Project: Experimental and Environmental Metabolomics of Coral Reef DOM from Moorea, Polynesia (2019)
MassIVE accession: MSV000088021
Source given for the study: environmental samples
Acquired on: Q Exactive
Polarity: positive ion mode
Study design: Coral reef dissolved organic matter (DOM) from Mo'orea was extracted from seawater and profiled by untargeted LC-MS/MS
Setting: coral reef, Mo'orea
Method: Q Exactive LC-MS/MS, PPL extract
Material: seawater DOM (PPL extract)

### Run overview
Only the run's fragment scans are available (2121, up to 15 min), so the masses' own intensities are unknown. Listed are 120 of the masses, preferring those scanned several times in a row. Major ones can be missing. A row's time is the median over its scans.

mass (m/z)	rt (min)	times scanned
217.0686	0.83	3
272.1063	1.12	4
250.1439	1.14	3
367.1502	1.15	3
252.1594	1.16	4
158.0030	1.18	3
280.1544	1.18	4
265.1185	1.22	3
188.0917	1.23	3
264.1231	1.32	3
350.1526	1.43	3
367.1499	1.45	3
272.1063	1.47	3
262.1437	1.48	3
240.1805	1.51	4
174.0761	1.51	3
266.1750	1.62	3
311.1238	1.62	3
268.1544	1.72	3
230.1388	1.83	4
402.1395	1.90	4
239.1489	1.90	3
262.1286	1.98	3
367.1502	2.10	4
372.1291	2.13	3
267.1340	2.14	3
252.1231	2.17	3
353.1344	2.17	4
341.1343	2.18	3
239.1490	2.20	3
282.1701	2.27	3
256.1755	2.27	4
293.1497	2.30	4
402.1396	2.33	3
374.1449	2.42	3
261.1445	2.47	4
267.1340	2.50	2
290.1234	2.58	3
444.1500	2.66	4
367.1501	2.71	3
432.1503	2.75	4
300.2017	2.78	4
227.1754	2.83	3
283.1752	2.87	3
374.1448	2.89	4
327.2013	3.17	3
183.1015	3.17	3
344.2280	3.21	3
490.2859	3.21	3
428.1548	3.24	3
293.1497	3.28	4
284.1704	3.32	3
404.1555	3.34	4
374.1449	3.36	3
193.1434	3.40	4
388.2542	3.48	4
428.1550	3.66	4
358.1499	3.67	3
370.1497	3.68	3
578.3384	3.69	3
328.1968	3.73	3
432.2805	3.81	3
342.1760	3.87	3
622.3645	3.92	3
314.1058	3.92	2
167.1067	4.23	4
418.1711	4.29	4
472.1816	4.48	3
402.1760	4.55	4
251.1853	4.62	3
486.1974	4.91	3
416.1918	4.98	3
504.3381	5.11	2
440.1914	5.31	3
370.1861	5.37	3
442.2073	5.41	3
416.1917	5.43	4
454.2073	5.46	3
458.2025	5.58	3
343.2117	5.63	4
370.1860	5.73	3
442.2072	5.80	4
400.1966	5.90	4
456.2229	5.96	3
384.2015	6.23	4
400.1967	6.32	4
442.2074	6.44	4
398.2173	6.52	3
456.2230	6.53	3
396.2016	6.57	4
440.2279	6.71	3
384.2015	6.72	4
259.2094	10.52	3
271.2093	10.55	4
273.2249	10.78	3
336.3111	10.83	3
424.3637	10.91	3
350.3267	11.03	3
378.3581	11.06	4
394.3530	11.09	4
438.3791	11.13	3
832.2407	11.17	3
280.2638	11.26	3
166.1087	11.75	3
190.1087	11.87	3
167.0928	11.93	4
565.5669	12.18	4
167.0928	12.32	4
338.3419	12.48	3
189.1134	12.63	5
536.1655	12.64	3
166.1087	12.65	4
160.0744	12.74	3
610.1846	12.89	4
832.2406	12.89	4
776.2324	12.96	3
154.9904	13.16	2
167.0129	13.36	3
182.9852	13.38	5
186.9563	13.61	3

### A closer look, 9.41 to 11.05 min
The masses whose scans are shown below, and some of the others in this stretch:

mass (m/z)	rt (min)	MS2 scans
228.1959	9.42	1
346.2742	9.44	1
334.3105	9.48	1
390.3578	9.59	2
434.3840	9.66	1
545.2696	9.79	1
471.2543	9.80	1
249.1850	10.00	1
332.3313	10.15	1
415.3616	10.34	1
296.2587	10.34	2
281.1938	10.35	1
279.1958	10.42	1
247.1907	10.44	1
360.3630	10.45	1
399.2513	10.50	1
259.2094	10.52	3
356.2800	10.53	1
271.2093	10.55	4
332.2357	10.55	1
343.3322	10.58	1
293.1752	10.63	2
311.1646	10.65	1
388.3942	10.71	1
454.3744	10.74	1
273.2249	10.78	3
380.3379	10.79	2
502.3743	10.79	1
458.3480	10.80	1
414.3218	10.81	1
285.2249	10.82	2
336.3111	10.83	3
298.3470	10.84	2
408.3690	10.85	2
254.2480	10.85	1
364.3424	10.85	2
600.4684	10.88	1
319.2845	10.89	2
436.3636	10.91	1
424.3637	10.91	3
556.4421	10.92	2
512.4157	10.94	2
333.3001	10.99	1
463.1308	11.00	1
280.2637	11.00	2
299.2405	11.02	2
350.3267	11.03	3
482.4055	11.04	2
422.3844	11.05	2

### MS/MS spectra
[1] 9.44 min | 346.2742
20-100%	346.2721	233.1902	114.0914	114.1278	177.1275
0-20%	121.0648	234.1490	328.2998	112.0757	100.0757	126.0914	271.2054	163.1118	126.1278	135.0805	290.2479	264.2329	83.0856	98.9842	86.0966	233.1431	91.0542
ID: Composition C22H36NO2+; not identified further.
Annotated peaks:
  m/z 346.2721 C22H36NO2+ precursor
  m/z 271.2054 C19H27O+
  m/z 234.1490 C14H20NO2+
  m/z 233.1902 C16H25O+
  m/z 177.1275 C12H17O+
  m/z 163.1118 C11H15O+
  m/z 126.0914 C7H12NO+
  m/z 121.0648 C8H9O+
  m/z 114.1278 C7H16N+
  m/z 114.0914 C6H12NO+
  m/z 112.0757 C6H10NO+
  m/z 100.0757 C5H10NO+

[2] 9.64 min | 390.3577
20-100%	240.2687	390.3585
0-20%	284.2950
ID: C22H48NO4+; most likely C22H47NO4 as [M+H]+. No structure assigned. Class: Organonitrogen compounds.
Annotated peaks:
  m/z 390.3585 C22H48NO4+ precursor
  m/z 240.2687 C16H34N+
Candidates for C22H47NO4 [M+H]+, with the chance of each:
  CCCCCCCCCCCCCCNCCOCCOCCOCCO (in silico) 0.15
  not listed 0.85

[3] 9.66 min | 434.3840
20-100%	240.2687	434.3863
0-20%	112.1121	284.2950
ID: C24H52NO5+; most likely C24H51NO5 as [M+H]+. No structure assigned.
Annotated peaks:
  m/z 434.3863 C24H52NO5+ precursor
  m/z 284.2950 C18H38NO+
  m/z 240.2687 C16H34N+
  m/z 112.1121 C7H14N+
Candidates for C24H51NO5 [M+H]+, with the chance of each:
  CCCCCCCCCCCCCCNCCOCCOCCOCCOCCO (in silico) 0.17
  not listed 0.83

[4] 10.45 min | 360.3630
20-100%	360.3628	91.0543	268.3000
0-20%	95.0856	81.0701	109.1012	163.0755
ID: Composition C25H46N+; not identified further. Class: Benzene and substituted derivatives.
Annotated peaks:
  m/z 360.3628 C25H46N+ precursor
  m/z 268.3000 C18H38N+
  m/z 91.0543 C7H7+

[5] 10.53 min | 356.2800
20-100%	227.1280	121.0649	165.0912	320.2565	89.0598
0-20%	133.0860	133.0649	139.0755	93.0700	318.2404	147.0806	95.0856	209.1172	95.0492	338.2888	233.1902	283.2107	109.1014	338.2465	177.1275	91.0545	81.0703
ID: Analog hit: MG 18:3 | [M+NH4]+ | delta -14.0157 | -CH2. So [M+NH4]+ of C20H34O4. The formula is firmer than the structure.
Annotated peaks:
  m/z 227.1280 C12H19O4+
  m/z 165.0912 C10H13O2+
  m/z 147.0806 C10H11O+
  m/z 139.0755 C8H11O2+
  m/z 133.0649 C9H9O+
  m/z 121.0649 C8H9O+
  m/z 95.0492 C6H7O+
  m/z 93.0700 C7H9+

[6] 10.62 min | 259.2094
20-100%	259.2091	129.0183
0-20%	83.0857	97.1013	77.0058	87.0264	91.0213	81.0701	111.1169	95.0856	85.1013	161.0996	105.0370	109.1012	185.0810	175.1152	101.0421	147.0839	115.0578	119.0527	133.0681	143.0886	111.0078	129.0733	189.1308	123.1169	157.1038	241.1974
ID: C15H31OS+; most likely C15H30OS as [M+H]+. No structure assigned. This scan alone may not settle the call.
Annotated peaks:
  m/z 259.2091 C15H31OS+ precursor
  m/z 189.1308 C10H21OS+
  m/z 175.1152 C9H19OS+
  m/z 161.0996 C8H17OS+
  m/z 157.1038 C9H17S+
  m/z 147.0839 C7H15OS+
  m/z 143.0886 C8H15S+
  m/z 133.0681 C6H13OS+
  m/z 129.0733 C7H13S+
  m/z 123.1169 C9H15+
  m/z 119.0527 C5H11OS+
  m/z 115.0578 C6H11S+
  m/z 111.1169 C8H15+
  m/z 109.1012 C8H13+
  m/z 105.0370 C4H9OS+
  m/z 101.0421 C5H9S+
  m/z 97.1013 C7H13+
  m/z 95.0856 C7H11+
  m/z 91.0213 C3H7OS+
  m/z 87.0264 C4H7S+
  m/z 85.1013 C6H13+
  m/z 83.0857 C6H11+
  m/z 81.0701 C6H9+
  m/z 77.0058 C2H5OS+

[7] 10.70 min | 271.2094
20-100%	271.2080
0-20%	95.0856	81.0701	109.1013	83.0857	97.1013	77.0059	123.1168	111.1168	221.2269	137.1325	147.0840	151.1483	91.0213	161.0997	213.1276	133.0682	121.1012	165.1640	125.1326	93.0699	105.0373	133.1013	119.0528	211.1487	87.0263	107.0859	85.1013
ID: C16H31OS+; most likely C16H30OS as [M+H]+. No structure assigned.
Annotated peaks:
  m/z 271.2080 C16H31OS+ precursor
  m/z 221.2269 C16H29+
  m/z 165.1640 C12H21+
  m/z 161.0997 C8H17OS+
  m/z 151.1483 C11H19+
  m/z 147.0840 C7H15OS+
  m/z 137.1325 C10H17+
  m/z 133.1013 C10H13+
  m/z 133.0682 C6H13OS+
  m/z 125.1326 C9H17+
  m/z 123.1168 C9H15+
  m/z 121.1012 C9H13+
  m/z 119.0528 C5H11OS+
  m/z 111.1168 C8H15+
  m/z 109.1013 C8H13+
  m/z 107.0859 C8H11+
  m/z 105.0373 C4H9OS+
  m/z 97.1013 C7H13+
  m/z 95.0856 C7H11+
  m/z 93.0699 C7H9+
  m/z 91.0213 C3H7OS+
  m/z 87.0263 C4H7S+
  m/z 85.1013 C6H13+
  m/z 83.0857 C6H11+
  m/z 81.0701 C6H9+
  m/z 77.0059 C2H5OS+

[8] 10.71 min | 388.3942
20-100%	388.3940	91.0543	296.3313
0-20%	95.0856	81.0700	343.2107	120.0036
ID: Composition C27H50N+; not identified further.
Annotated peaks:
  m/z 388.3940 C27H50N+ precursor
  m/z 296.3313 C20H42N+
  m/z 91.0543 C7H7+

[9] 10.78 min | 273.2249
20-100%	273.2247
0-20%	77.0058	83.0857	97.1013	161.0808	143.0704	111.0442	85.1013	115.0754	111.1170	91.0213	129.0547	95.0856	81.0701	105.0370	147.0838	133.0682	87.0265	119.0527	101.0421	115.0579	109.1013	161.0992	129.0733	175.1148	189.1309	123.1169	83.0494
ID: C16H33OS+; most likely C16H32OS as [M+H]+. No structure assigned. This scan alone may not settle the call.
Annotated peaks:
  m/z 273.2247 C16H33OS+ precursor
  m/z 189.1309 C10H21OS+
  m/z 175.1148 C9H19OS+
  m/z 161.0992 C8H17OS+
  m/z 147.0838 C7H15OS+
  m/z 133.0682 C6H13OS+
  m/z 129.0733 C7H13S+
  m/z 123.1169 C9H15+
  m/z 119.0527 C5H11OS+
  m/z 115.0579 C6H11S+
  m/z 111.1170 C8H15+
  m/z 109.1013 C8H13+
  m/z 105.0370 C4H9OS+
  m/z 101.0421 C5H9S+
  m/z 97.1013 C7H13+
  m/z 95.0856 C7H11+
  m/z 91.0213 C3H7OS+
  m/z 87.0265 C4H7S+
  m/z 85.1013 C6H13+
  m/z 83.0857 C6H11+
  m/z 83.0494 C5H7O+
  m/z 81.0701 C6H9+
  m/z 77.0058 C2H5OS+

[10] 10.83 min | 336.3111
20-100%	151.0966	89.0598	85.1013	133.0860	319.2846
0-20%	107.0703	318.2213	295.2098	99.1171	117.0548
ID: Likely Triethylene Glycol Monododecyl Ether, CCCCCCCCCCCCOCCOCCOCCO or a close isomer (C18H38O4, [M+NH4]+). Class: Organooxygen compounds.
Annotated peaks:
  m/z 319.2846 C18H39O4+
  m/z 151.0966 C6H15O4+
  m/z 107.0703 C4H11O3+
  m/z 85.1013 C6H13+

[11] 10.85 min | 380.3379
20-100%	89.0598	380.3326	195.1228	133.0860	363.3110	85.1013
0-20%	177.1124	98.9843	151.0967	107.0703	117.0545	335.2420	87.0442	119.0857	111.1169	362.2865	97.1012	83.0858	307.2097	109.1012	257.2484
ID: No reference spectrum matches. No formula scored well. Mass differences fit NH3 to 363.3110. Small ions: 151.0967 C6H15O4+, 133.0860 C6H13O3+, 107.0703 C4H11O3+, 89.0598 C4H9O2+, 85.1013 C6H13+. Commonly read as 133.0860 (polyethylene glycol unit), 89.0598 (polyethylene glycol unit), though other structures fit.

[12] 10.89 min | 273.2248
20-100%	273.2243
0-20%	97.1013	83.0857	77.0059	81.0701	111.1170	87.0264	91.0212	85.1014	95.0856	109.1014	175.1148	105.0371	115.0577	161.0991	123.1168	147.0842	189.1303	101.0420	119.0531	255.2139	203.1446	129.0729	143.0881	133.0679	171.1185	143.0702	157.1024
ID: C16H33OS+; most likely C16H32OS as [M+H]+. No structure assigned.
Annotated peaks:
  m/z 273.2243 C16H33OS+ precursor
  m/z 255.2139 C16H31S+
  m/z 189.1303 C10H21OS+
  m/z 175.1148 C9H19OS+
  m/z 161.0991 C8H17OS+
  m/z 147.0842 C7H15OS+
  m/z 143.0881 C8H15S+
  m/z 133.0679 C6H13OS+
  m/z 129.0729 C7H13S+
  m/z 123.1168 C9H15+
  m/z 119.0531 C5H11OS+
  m/z 115.0577 C6H11S+
  m/z 111.1170 C8H15+
  m/z 109.1014 C8H13+
  m/z 105.0371 C4H9OS+
  m/z 101.0420 C5H9S+
  m/z 97.1013 C7H13+
  m/z 95.0856 C7H11+
  m/z 91.0212 C3H7OS+
  m/z 87.0264 C4H7S+
  m/z 85.1014 C6H13+
  m/z 83.0857 C6H11+
  m/z 81.0701 C6H9+
  m/z 77.0059 C2H5OS+

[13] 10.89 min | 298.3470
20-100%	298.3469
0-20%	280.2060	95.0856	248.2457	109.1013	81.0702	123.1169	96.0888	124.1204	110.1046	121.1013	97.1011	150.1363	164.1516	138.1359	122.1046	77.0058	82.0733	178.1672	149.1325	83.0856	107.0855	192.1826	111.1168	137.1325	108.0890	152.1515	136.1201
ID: Ion formula probably C20H44N+.

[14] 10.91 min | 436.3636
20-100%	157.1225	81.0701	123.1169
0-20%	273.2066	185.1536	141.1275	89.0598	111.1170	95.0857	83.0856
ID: Ion formula probably C23H50NO6+. Another ion of the same compound would help confirm this.
Annotated peaks:
  m/z 185.1536 C11H21O2+
  m/z 157.1225 C9H17O2+
  m/z 123.1169 C9H15+
  m/z 81.0701 C6H9+

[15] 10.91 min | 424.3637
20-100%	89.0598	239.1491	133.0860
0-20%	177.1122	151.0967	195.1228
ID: Likely Laureth-5, CCCCCCCCCCCCOCCOCCOCCOCCOCCO or a close isomer (C22H46O6, [M+NH4]+). Class: Organooxygen compounds.
Annotated peaks:
  m/z 239.1491 C10H23O6+
  m/z 195.1228 C8H19O5+
  m/z 151.0967 C6H15O4+

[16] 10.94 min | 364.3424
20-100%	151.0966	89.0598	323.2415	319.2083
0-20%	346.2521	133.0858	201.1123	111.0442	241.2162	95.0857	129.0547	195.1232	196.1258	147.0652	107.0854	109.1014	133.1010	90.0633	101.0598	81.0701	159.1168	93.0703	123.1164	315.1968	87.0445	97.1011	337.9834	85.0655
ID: Tentatively 2-[2-(2-tetradecoxyethoxy)ethoxy]ethanol, CCCCCCCCCCCCCCOCCOCCOCCO or a related isomer (C20H42O4, [M+NH4]+). Class: Organooxygen compounds.
Annotated peaks:
  m/z 151.0966 C6H15O4+
  m/z 133.1010 C10H13+
  m/z 123.1164 C9H15+
  m/z 109.1014 C8H13+
  m/z 107.0854 C8H11+
  m/z 101.0598 C5H9O2+
  m/z 95.0857 C7H11+
  m/z 93.0703 C7H9+
  m/z 81.0701 C6H9+
Candidates for C20H42O4 [M+NH4]+, with the chance of each:
  2-[2-(2-tetradecoxyethoxy)ethoxy]ethanol, CCCCCCCCCCCCCCOCCOCCOCCO 0.22
  not listed 0.78

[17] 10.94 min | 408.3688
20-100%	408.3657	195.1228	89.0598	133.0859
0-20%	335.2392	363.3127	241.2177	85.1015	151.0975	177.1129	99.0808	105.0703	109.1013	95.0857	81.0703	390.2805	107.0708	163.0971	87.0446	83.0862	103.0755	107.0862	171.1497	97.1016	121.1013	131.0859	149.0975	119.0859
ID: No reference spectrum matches. No formula scored well. Small ions: 151.0975 C7H11N4+, 133.0859 C6H13O3+, 109.1013 C8H13+, 105.0703 C8H9+, 99.0808 C6H11O+, 89.0598 C4H9O2+, 85.1015 C6H13+. Commonly read as 133.0859 (polyethylene glycol unit), 89.0598 (polyethylene glycol unit), though other structures fit.

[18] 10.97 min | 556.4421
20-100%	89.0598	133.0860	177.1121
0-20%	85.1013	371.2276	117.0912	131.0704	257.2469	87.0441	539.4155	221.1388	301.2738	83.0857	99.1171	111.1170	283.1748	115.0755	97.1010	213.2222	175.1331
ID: Tentatively Octaethylene glycol monododecyl ether, CCCCCCCCCCCCOCCOCCOCCOCCOCCOCCOCCOCCO or a related isomer (C28H58O9, [M+NH4]+). Class: Organooxygen compounds.
Annotated peaks:
  m/z 539.4155 C28H59O9+
  m/z 371.2276 C16H35O9+
  m/z 257.2469 C16H33O2+
  m/z 177.1121 C8H17O4+
  m/z 133.0860 C6H13O3+
  m/z 131.0704 C6H11O3+
  m/z 117.0912 C6H13O2+
  m/z 89.0598 C4H9O2+
  m/z 87.0441 C4H7O2+
  m/z 85.1013 C6H13+

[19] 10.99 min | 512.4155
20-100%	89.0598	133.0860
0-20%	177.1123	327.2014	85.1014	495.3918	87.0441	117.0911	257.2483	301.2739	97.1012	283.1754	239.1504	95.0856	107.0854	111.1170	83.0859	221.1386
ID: Likely Dodecylheptaglycol, CCCCCCCCCCCCOCCOCCOCCOCCOCCOCCOCCO or a close isomer (C26H54O8, [M+NH4]+). Class: Organooxygen compounds.
Annotated peaks:
  m/z 327.2014 C14H31O8+
  m/z 257.2483 C16H33O2+
  m/z 177.1123 C8H17O4+
  m/z 133.0860 C6H13O3+
  m/z 117.0911 C6H13O2+
  m/z 89.0598 C4H9O2+
  m/z 87.0441 C4H7O2+
  m/z 85.1014 C6H13+

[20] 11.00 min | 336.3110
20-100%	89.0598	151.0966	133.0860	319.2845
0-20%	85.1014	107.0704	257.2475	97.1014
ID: Likely Triethylene Glycol Monododecyl Ether, CCCCCCCCCCCCOCCOCCOCCO or a close isomer (C18H38O4, [M+NH4]+). Class: Organooxygen compounds.
Annotated peaks:
  m/z 319.2845 C18H39O4+
  m/z 151.0966 C6H15O4+
  m/z 107.0704 C4H11O3+
  m/z 85.1014 C6H13+

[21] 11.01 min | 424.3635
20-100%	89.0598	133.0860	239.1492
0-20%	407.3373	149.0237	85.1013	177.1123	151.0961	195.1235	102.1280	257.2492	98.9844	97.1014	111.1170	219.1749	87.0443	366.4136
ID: Likely Laureth-5, CCCCCCCCCCCCOCCOCCOCCOCCOCCO or a close isomer (C22H46O6, [M+NH4]+).
Annotated peaks:
  m/z 407.3373 C22H47O6+
  m/z 239.1492 C10H23O6+
  m/z 195.1235 C8H19O5+
  m/z 151.0961 C6H15O4+
  m/z 85.1013 C6H13+

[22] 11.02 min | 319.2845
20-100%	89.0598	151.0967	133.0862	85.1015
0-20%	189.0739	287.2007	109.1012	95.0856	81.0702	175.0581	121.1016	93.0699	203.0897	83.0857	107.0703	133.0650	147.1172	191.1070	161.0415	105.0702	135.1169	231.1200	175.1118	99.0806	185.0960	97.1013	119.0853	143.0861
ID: Appears at about the same time as scan 10, and together they fit one molecule, C18H38O4, as [M+NH4]+ there and [M+H]+ here. Likely Triethylene Glycol Monododecyl Ether, CCCCCCCCCCCCOCCOCCOCCO or a close isomer (C18H38O4, [M+H]+). Class: Organooxygen compounds.
Annotated peaks:
  m/z 151.0967 C6H15O4+
  m/z 147.1172 C11H15+
  m/z 121.1016 C9H13+
  m/z 109.1012 C8H13+
  m/z 107.0703 C4H11O3+
  m/z 95.0856 C7H11+
  m/z 93.0699 C7H9+
  m/z 85.1015 C6H13+
  m/z 83.0857 C6H11+
  m/z 81.0702 C6H9+

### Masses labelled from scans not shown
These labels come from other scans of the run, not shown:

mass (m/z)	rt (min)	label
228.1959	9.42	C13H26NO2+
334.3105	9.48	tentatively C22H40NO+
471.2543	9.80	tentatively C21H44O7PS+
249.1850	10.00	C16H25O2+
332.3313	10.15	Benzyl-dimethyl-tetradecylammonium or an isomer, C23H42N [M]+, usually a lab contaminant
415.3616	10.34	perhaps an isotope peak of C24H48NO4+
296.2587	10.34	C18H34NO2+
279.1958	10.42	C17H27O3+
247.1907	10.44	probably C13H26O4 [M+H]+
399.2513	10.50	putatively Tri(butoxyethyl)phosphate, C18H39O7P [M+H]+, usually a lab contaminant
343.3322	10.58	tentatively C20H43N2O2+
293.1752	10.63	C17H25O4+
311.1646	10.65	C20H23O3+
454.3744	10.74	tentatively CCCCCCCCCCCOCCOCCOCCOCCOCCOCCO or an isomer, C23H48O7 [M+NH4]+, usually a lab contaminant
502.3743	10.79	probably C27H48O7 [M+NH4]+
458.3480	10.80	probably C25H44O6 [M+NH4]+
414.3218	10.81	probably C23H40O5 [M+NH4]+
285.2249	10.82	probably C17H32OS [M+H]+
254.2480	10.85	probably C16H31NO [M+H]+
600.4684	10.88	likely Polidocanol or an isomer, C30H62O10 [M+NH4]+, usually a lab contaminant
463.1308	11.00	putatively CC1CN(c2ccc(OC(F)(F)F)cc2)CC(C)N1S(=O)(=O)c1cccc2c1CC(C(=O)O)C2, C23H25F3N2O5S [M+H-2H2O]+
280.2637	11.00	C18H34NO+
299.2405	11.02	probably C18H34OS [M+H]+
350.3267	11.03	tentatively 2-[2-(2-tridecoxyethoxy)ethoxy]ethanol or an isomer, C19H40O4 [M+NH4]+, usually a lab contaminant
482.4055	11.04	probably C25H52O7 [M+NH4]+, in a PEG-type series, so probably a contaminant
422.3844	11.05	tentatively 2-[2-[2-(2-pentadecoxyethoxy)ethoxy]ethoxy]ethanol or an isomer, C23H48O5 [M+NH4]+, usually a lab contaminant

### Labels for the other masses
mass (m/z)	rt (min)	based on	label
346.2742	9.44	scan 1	C22H36NO2+
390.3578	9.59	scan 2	probably C22H47NO4 [M+H]+
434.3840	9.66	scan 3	probably C24H51NO5 [M+H]+
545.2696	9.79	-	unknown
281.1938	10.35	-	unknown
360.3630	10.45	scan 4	C25H46N+
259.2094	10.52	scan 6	probably C15H30OS [M+H]+
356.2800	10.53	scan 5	probably C20H34O4 [M+NH4]+
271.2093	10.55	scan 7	probably C16H30OS [M+H]+
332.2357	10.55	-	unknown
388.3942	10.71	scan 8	C27H50N+
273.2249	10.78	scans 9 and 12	probably C16H32OS [M+H]+
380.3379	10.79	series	probably an ethoxylated polymer, in a series with steps of C2H4O
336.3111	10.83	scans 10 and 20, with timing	probably [M+NH4]+ of the molecule that gives 319.2845 (likely Triethylene Glycol Monododecyl Ether or an isomer), usually a lab contaminant
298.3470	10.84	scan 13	tentatively C20H44N+
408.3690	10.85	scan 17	unknown
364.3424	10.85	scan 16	tentatively 2-[2-(2-tetradecoxyethoxy)ethoxy]ethanol or an isomer, C20H42O4 [M+NH4]+, usually a lab contaminant
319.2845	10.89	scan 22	likely Triethylene Glycol Monododecyl Ether or an isomer, C18H38O4 [M+H]+, usually a lab contaminant
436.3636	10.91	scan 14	tentatively C23H50NO6+
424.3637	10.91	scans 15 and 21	likely Laureth-5 or an isomer, C22H46O6 [M+NH4]+, usually a lab contaminant
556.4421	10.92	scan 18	tentatively Octaethylene glycol monododecyl ether or an isomer, C28H58O9 [M+NH4]+, usually a lab contaminant
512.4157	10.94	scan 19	likely Dodecylheptaglycol or an isomer, C26H54O8 [M+NH4]+, usually a lab contaminant
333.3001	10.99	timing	probably [M+H]+ of the molecule that gives 350.3267 (tentatively 2-[2-(2-tridecoxyethoxy)ethoxy]ethanol or an isomer), usually a lab contaminant

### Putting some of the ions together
- At 10.89 min, 2 masses probably come from one molecule, likely Triethylene Glycol Monododecyl Ether or an isomer (C18H38O4), usually a lab contaminant: 319.2845 [M+H]+ and 336.3111 [M+NH4]+.
- At 11.03 min, 2 masses probably come from one molecule, tentatively 2-[2-(2-tridecoxyethoxy)ethoxy]ethanol or an isomer (C19H40O4), usually a lab contaminant: 350.3267 [M+NH4]+ and 333.3001 [M+H]+.